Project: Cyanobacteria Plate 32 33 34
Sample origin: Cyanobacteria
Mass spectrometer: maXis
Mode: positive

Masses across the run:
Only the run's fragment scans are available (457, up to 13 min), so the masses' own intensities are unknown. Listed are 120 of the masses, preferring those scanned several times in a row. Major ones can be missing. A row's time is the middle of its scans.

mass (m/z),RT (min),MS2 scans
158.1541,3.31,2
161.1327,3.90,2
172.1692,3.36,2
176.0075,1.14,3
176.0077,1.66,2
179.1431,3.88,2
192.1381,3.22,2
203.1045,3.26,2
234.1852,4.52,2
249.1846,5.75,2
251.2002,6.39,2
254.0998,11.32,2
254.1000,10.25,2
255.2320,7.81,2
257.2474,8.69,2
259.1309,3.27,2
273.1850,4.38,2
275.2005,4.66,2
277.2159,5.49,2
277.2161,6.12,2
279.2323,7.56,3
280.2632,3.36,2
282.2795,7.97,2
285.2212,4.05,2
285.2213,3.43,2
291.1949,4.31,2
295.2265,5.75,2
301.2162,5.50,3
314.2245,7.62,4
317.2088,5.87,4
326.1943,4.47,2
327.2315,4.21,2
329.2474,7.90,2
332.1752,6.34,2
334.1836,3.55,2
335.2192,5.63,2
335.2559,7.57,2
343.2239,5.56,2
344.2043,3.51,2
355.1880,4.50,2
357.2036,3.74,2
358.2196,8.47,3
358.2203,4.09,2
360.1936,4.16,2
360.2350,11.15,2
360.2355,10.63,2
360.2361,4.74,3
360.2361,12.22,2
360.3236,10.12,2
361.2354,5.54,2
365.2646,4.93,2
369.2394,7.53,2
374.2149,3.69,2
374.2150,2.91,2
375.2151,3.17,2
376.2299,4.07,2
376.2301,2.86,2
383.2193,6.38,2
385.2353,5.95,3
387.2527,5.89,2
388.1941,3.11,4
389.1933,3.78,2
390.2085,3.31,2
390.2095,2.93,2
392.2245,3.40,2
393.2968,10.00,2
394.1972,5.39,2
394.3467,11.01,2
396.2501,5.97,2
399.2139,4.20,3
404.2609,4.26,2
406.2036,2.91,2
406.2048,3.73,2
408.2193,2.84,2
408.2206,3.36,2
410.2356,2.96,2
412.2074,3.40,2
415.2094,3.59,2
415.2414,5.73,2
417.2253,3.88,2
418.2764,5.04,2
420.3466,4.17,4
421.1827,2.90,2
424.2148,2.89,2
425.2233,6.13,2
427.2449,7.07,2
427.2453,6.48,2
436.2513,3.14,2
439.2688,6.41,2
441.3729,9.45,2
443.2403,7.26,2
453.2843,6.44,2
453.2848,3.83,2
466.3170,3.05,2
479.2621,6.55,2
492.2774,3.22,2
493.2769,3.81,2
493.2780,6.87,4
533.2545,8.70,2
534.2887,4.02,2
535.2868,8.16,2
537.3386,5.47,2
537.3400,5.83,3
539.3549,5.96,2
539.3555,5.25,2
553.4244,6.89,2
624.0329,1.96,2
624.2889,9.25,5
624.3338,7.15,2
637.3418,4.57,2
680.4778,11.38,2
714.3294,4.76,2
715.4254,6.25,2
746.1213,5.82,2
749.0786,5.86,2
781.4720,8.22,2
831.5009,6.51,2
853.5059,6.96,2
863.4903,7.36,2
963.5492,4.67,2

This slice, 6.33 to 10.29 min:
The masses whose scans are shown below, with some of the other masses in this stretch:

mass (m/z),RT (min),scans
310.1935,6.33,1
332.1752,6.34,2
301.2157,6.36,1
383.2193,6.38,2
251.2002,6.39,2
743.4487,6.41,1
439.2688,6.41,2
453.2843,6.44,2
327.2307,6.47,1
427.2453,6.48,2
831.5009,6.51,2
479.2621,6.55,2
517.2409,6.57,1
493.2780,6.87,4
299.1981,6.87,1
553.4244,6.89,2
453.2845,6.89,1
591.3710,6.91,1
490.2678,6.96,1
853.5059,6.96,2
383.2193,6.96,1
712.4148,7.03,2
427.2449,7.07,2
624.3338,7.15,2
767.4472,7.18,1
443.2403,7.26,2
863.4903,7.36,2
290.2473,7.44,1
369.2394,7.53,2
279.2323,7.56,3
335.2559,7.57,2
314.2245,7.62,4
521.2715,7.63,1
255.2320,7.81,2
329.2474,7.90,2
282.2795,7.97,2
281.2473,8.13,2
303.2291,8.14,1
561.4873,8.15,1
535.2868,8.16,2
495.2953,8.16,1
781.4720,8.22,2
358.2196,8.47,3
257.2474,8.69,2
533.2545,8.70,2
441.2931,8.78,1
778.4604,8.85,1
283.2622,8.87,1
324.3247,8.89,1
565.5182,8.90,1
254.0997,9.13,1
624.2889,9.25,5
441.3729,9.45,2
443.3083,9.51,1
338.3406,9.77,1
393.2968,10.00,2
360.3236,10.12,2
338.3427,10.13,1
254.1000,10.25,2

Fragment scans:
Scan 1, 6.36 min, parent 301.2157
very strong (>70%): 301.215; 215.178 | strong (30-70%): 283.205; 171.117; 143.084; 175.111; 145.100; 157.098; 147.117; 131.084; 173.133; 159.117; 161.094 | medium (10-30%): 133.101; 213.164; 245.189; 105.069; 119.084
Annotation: Ion formula C20H29O2+; adduct and structure open.
Assigned peaks:
105.069 C8H9+
133.101 C10H13+
143.084 C11H11+
145.100 C11H13+
147.117 C11H15+
159.117 C12H15+
171.117 C13H15+
173.133 C13H17+
175.111 C12H15O+
213.164 C16H21+ loss of C4H8O2
215.178 C16H23+ loss of C4H6O2
245.189 C17H25O+ loss of C3H4O
283.205 C20H27O+ loss of H2O
301.215 precursor

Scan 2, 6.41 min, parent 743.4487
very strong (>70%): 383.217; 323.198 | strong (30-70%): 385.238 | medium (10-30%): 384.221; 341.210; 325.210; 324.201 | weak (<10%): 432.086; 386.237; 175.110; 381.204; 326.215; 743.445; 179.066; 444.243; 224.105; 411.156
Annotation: Ion formula C44H64NaO8+; adduct and structure open.
Assigned peaks:
175.110 C10H16NaO+
383.217 C22H32NaO4+
385.238 C24H33O4+
411.156 C25H24NaO4+
743.445 precursor

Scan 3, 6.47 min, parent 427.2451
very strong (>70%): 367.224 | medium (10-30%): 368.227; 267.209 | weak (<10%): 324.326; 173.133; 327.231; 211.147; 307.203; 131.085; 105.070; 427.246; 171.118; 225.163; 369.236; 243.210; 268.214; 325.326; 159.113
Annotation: Ion C24H36NaO5+, likely [M+Na]+ of C24H36O5; structure open.
Assigned peaks:
173.133 C13H17+
307.203 C20H28NaO+
367.224 C22H32NaO3+ loss of C2H4O2
427.246 precursor

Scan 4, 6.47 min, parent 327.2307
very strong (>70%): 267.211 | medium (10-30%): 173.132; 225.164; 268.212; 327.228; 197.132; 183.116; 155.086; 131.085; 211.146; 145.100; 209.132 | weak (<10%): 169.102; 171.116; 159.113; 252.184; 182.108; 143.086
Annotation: Ion formula C22H31O2+; adduct and structure open.
Assigned peaks:
131.085 C10H11+
143.086 C11H11+
155.086 C12H11+
169.102 C13H13+
171.116 C13H15+
173.132 C13H17+
183.116 C14H15+
197.132 C15H17+
209.132 C16H17+
225.164 C17H21+
267.211 C20H27+ loss of C2H4O2
327.228 precursor

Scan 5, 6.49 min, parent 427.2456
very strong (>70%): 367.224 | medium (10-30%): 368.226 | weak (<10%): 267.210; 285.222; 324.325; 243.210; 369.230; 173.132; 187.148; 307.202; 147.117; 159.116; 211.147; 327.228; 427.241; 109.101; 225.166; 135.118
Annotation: Ion formula C24H36NaO5+; adduct and structure open.
Assigned peaks:
267.210 C20H27+
285.222 C20H29O+
367.224 C22H32NaO3+ loss of C2H4O2
427.241 precursor

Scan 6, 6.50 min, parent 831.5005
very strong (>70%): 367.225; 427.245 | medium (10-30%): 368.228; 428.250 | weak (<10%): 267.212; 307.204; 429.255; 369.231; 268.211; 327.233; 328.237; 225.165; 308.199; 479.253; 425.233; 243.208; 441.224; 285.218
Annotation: Elutes with scan 3, and the two masses fit one molecule, C24H36O5, as [M+Na]+ there and [2M+Na]+ here. So this ion is probably C48H72NaO10+.
Assigned peaks:
267.212 C20H27+

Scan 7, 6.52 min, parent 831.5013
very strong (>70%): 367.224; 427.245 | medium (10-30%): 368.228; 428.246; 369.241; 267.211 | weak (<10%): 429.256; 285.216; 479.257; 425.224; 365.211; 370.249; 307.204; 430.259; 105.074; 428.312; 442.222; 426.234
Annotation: Appears at about the same time as scan 3, and together they fit one molecule, C24H36O5, as [M+Na]+ there and [2M+Na]+ here. That would make the ion C48H72NaO10+.
Assigned peaks:
267.211 C20H27+
479.257 C31H36NaO3+

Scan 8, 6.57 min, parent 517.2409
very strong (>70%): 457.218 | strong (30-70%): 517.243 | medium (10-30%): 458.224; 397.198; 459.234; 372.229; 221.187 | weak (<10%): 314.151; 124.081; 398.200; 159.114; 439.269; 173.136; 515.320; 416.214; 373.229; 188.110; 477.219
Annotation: Tentative composition C26H38NaO9+.
Assigned peaks:
221.187 C13H26NaO+
397.198 C22H30NaO5+
457.218 C24H34NaO7+ loss of C2H4O2
459.234 C24H36NaO7+ loss of C2H2O2
517.243 precursor

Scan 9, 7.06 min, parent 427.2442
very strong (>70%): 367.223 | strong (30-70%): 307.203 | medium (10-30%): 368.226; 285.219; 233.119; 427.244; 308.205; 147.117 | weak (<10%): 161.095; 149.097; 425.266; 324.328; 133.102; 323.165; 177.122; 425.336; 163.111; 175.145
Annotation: Ion C24H36NaO5+, likely [M+Na]+ of C24H36O5; structure open.
Assigned peaks:
133.102 C10H13+
147.117 C11H15+
161.095 C11H13O+
163.111 C11H15O+
233.119 C14H17O3+
285.219 C18H30NaO+
367.223 C22H32NaO3+ loss of C2H4O2
427.244 precursor

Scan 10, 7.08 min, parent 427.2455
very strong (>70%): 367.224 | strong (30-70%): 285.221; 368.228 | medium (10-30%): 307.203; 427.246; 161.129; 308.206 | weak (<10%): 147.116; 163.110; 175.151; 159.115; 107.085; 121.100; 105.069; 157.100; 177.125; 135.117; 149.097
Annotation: Ion C24H36NaO5+, likely [M+Na]+ of C24H36O5; structure open.
Assigned peaks:
105.069 C8H9+
107.085 C8H11+
121.100 C9H13+
135.117 C10H15+
147.116 C11H15+
157.100 C12H13+
177.125 C10H18NaO+
285.221 C20H29O+
307.203 C20H28NaO+
367.224 C22H32NaO3+ loss of C2H4O2
427.246 precursor

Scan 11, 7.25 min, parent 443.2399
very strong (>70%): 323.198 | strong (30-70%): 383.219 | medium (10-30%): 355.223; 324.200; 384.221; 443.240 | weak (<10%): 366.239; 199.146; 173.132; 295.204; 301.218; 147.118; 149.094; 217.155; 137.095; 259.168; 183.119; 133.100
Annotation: Ion C24H36NaO6+, likely [M+Na]+ of C24H36O6; structure open.
Assigned peaks:
137.095 C9H13O+
149.094 C8H14NaO+
173.132 C13H17+
217.155 C13H22NaO+
301.218 C20H29O2+
355.223 C21H32NaO3+ loss of C3H4O3
383.219 C22H32NaO4+ loss of C2H4O2
443.240 precursor

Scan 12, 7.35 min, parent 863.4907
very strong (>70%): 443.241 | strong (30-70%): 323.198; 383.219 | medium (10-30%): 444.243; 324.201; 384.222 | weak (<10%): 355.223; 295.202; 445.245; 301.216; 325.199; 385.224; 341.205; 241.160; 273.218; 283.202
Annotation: Tentative composition C48H72NaO12+.
Assigned peaks:
295.202 C19H28NaO+
323.198 C20H28NaO2+
355.223 C21H32NaO3+

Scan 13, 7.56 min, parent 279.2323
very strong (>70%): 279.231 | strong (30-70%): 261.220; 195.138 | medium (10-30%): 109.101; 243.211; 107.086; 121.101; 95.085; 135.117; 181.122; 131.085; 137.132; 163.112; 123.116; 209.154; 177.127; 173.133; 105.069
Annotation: Ion formula C18H31O2+; adduct and structure open.
Assigned peaks:
95.085 C7H11+
105.069 C8H9+
107.086 C8H11+
109.101 C8H13+
121.101 C9H13+
123.116 C9H15+
131.085 C10H11+
135.117 C10H15+
137.132 C10H17+
163.112 C11H15O+
177.127 C12H17O+
181.122 C11H17O2+ loss of C7H14
195.138 C12H19O2+ loss of C6H12
209.154 C13H21O2+ loss of C5H10
243.211 C18H27+ loss of 2 H2O
261.220 C18H29O+ loss of H2O
279.231 precursor

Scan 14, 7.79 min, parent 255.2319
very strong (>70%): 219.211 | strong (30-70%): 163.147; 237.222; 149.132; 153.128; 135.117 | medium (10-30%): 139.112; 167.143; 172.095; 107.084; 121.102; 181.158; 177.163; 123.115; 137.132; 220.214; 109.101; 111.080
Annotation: Ion formula C16H31O2+; adduct and structure open.
Assigned peaks:
109.101 C8H13+
111.080 C7H11O+
121.102 C9H13+
135.117 C10H15+
137.132 C10H17+
139.112 C9H15O+
153.128 C10H17O+
167.143 C11H19O+ loss of C5H12O
177.163 C13H21+
181.158 C12H21O+ loss of C4H10O
219.211 C16H27+ loss of 2 H2O
237.222 C16H29O+ loss of H2O

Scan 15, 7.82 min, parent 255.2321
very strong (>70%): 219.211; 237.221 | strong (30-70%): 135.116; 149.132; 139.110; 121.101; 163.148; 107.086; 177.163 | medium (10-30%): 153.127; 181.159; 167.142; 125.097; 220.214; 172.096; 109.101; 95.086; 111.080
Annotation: Ion formula C16H31O2+; adduct and structure open.
Assigned peaks:
95.086 C7H11+
107.086 C8H11+
109.101 C8H13+
111.080 C7H11O+
121.101 C9H13+
125.097 C8H13O+
135.116 C10H15+
153.127 C10H17O+
167.142 C11H19O+ loss of C5H12O
177.163 C13H21+
181.159 C12H21O+ loss of C4H10O
219.211 C16H27+ loss of 2 H2O
237.221 C16H29O+ loss of H2O

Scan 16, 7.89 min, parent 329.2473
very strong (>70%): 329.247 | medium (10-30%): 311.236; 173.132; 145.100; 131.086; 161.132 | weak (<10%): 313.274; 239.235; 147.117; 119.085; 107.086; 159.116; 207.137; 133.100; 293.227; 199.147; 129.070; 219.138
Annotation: Ion formula C22H33O2+; adduct and structure open.
Assigned peaks:
107.086 C8H11+
119.085 C9H11+
129.070 C10H9+
131.086 C10H11+
133.100 C10H13+
145.100 C11H13+
147.117 C11H15+
159.116 C12H15+
161.132 C12H17+
173.132 C13H17+
199.147 C15H19+
207.137 C13H19O2+
219.138 C14H19O2+
293.227 C22H29+ loss of 2 H2O
311.236 C22H31O+ loss of H2O
329.247 precursor

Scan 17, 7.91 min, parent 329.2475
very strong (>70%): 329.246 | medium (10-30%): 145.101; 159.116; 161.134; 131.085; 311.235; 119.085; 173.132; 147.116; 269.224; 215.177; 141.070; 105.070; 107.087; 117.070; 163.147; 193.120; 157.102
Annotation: Ion formula C22H33O2+; adduct and structure open.
Assigned peaks:
105.070 C8H9+
107.087 C8H11+
117.070 C9H9+
119.085 C9H11+
131.085 C10H11+
141.070 C11H9+
145.101 C11H13+
147.116 C11H15+
157.102 C12H13+
159.116 C12H15+
163.147 C12H19+
173.132 C13H17+
311.235 C22H31O+ loss of H2O
329.246 precursor

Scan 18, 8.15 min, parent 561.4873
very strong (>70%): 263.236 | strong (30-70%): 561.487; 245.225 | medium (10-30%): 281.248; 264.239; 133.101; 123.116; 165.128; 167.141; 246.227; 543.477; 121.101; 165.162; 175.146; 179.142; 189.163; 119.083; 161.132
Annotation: Ion formula C36H65O4+; adduct and structure open. Likely class: Fatty Acyls.
Assigned peaks:
121.101 C9H13+
123.116 C9H15+
133.101 C10H13+
161.132 C12H17+
165.128 C11H17O+
189.163 C14H21+
245.225 C18H29+
263.236 C18H31O+
281.248 C18H33O2+
543.477 C36H63O3+ loss of H2O
561.487 precursor

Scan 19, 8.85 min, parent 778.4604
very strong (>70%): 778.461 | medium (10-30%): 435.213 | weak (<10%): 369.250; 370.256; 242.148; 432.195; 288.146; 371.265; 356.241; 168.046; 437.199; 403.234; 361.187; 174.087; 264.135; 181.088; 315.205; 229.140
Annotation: Small ions: 174.087 C6H12N3O3+.

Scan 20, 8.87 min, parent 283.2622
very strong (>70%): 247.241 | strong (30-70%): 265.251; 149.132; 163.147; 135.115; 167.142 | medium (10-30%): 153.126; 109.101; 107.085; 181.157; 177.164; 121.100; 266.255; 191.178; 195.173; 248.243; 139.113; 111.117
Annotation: Ion formula C18H35O2+; adduct and structure open.
Assigned peaks:
107.085 C8H11+
109.101 C8H13+
111.117 C8H15+
149.132 C11H17+
153.126 C10H17O+
167.142 C11H19O+
247.241 C18H31+ loss of 2 H2O
265.251 C18H33O+ loss of H2O

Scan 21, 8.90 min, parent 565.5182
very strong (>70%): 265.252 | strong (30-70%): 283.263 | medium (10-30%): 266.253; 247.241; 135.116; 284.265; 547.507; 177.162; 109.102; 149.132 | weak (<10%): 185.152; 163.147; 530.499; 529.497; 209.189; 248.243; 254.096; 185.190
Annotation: Ion formula C36H69O4+; adduct and structure open.
Assigned peaks:
135.116 C10H15+
149.132 C11H17+
163.147 C12H19+
185.190 C12H25O+
209.189 C14H25O+
247.241 C18H31+
265.252 C18H33O+
283.263 C18H35O2+
529.497 C36H65O2+ loss of 2 H2O
547.507 C36H67O3+ loss of H2O

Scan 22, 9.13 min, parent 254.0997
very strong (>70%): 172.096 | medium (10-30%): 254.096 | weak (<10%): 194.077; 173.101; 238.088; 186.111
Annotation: Ion C10H17NNaO5+, likely [M+Na]+ of C10H17NO5; structure open. Likely class: Carboxylic acids and derivatives.
Assigned peaks:
172.096 C8H14NO3+ loss of C2H3NaO2
Structure candidates for C10H17NO5 [M+Na]+, most likely first:
2-[acetyl(2-acetyloxyethyl)amino]ethyl acetate, CC(=O)OCCN(CCOC(C)=O)C(C)=O (42%)
(2-acetamido-3-acetyloxybutyl) acetate, CC(=O)NC(COC(C)=O)C(C)OC(C)=O (4%)
CC(=O)OCC(COC(C)=O)N(C)C(C)=O (in silico) (3%)
something else (51%)

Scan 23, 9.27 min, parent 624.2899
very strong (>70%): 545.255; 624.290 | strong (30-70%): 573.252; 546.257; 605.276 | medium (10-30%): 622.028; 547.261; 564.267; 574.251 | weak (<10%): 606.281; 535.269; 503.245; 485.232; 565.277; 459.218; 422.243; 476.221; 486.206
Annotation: Level 4: C32H36F3N7O3 | [M+H]+.
Assigned peaks:
535.269 C31H34F3N4O+ loss of CH3N3O2
564.267 C30H33F3N7O+ loss of C2H4O2
573.252 C32H33F2N5O3+•
574.251 C31H31F3N7O+
605.276 C32H34F3N7O2+•
624.290 precursor

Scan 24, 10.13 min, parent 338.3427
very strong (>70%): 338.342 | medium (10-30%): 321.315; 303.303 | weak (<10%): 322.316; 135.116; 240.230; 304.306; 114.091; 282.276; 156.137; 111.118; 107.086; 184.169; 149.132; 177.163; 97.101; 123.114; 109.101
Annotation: Ion C22H44NO+, likely [M+H]+ of C22H43NO; structure open.
Assigned peaks:
97.101 C7H13+
107.086 C8H11+
109.101 C8H13+
114.091 C6H12NO+
135.116 C10H15+
149.132 C11H17+
156.137 C9H18NO+
177.163 C13H21+
184.169 C11H22NO+
303.303 C22H39+ loss of H2O + NH3
321.315 C22H41O+ loss of NH3
338.342 precursor

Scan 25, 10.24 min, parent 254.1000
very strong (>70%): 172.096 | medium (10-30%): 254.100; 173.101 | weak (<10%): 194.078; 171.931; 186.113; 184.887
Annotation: Ion C10H17NNaO5+, likely [M+Na]+ of C10H17NO5; structure open.
Assigned peaks:
172.096 C8H14NO3+ loss of C2H3NaO2
186.113 C9H16NO3+ loss of CHNaO2
194.078 C8H13NNaO3+ loss of C2H4O2
254.100 precursor
Structure candidates for C10H17NO5 [M+Na]+, most likely first:
2-[acetyl(2-acetyloxyethyl)amino]ethyl acetate, CC(=O)OCCN(CCOC(C)=O)C(C)=O (42%)
(2-acetamido-3-acetyloxybutyl) acetate, CC(=O)NC(COC(C)=O)C(C)OC(C)=O (4%)
CC(=O)OCC(COC(C)=O)N(C)C(C)=O (in silico) (3%)
something else (51%)

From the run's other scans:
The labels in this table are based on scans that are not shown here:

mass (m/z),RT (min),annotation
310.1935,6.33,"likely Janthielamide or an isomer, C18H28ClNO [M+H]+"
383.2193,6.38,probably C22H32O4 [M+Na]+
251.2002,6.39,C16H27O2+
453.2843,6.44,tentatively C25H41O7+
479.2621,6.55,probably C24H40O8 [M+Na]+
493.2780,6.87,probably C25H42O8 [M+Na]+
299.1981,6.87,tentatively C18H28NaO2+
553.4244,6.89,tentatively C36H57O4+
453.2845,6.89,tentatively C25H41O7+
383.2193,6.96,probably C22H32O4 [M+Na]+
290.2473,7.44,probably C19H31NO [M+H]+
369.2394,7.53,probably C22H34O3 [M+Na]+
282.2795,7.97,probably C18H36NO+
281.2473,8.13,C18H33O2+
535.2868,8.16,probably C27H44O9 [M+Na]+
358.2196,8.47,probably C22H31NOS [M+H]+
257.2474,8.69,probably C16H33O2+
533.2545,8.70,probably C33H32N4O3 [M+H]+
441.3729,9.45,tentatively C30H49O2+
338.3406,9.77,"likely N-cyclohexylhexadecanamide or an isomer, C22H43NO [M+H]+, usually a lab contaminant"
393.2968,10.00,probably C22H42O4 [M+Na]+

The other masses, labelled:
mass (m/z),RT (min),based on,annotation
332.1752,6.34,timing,probably [M+Na]+ of the molecule that gives 310.1935 (likely Janthielamide or an isomer)
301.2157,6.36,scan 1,C20H29O2+
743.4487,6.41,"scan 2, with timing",probably [2M+Na]+ of the molecule that gives 383.2193 (C22H32O4)
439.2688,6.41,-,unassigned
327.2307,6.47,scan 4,C22H31O2+
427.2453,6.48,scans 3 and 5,probably C24H36O5 [M+Na]+
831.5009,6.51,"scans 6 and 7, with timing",probably [2M+Na]+ of the molecule that gives 427.2453 (C24H36O5)
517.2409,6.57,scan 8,tentatively C26H38NaO9+
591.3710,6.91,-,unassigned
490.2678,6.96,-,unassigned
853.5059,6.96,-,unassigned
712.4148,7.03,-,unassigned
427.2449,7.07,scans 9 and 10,probably C24H36O5 [M+Na]+
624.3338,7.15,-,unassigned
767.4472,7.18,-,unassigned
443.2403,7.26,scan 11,probably C24H36O6 [M+Na]+
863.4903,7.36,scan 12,tentatively C48H72NaO12+
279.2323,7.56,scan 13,C18H31O2+
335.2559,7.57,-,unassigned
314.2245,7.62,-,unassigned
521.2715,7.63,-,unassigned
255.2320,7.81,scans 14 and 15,C16H31O2+
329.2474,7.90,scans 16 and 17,C22H33O2+
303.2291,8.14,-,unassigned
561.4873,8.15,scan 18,C36H65O4+
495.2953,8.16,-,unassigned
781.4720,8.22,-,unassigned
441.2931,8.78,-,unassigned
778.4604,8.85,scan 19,unassigned
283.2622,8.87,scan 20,C18H35O2+
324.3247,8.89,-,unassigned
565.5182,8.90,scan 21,C36H69O4+
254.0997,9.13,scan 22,probably C10H17NO5 [M+Na]+
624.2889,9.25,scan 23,probably C32H36F3N7O3 [M+H]+
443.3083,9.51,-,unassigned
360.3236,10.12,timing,probably [M+Na]+ of the molecule that gives 338.3427 (C22H43NO)
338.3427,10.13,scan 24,probably C22H43NO [M+H]+
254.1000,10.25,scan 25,probably C10H17NO5 [M+Na]+

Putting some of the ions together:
- At 6.33 min, 2 masses probably come from one molecule, likely Janthielamide or an isomer (C18H28ClNO): 310.1935 [M+H]+ and 332.1752 [M+Na]+.
- At 6.38 min, 2 masses probably come from one molecule, C22H32O4: 383.2193 [M+Na]+ and 743.4487 [2M+Na]+.
- At 6.48 min, 2 masses probably come from one molecule, C24H36O5: 427.2453 [M+Na]+ and 831.5009 [2M+Na]+.
- At 10.13 min, 2 masses probably come from one molecule, C22H43NO: 338.3427 [M+H]+ and 360.3236 [M+Na]+.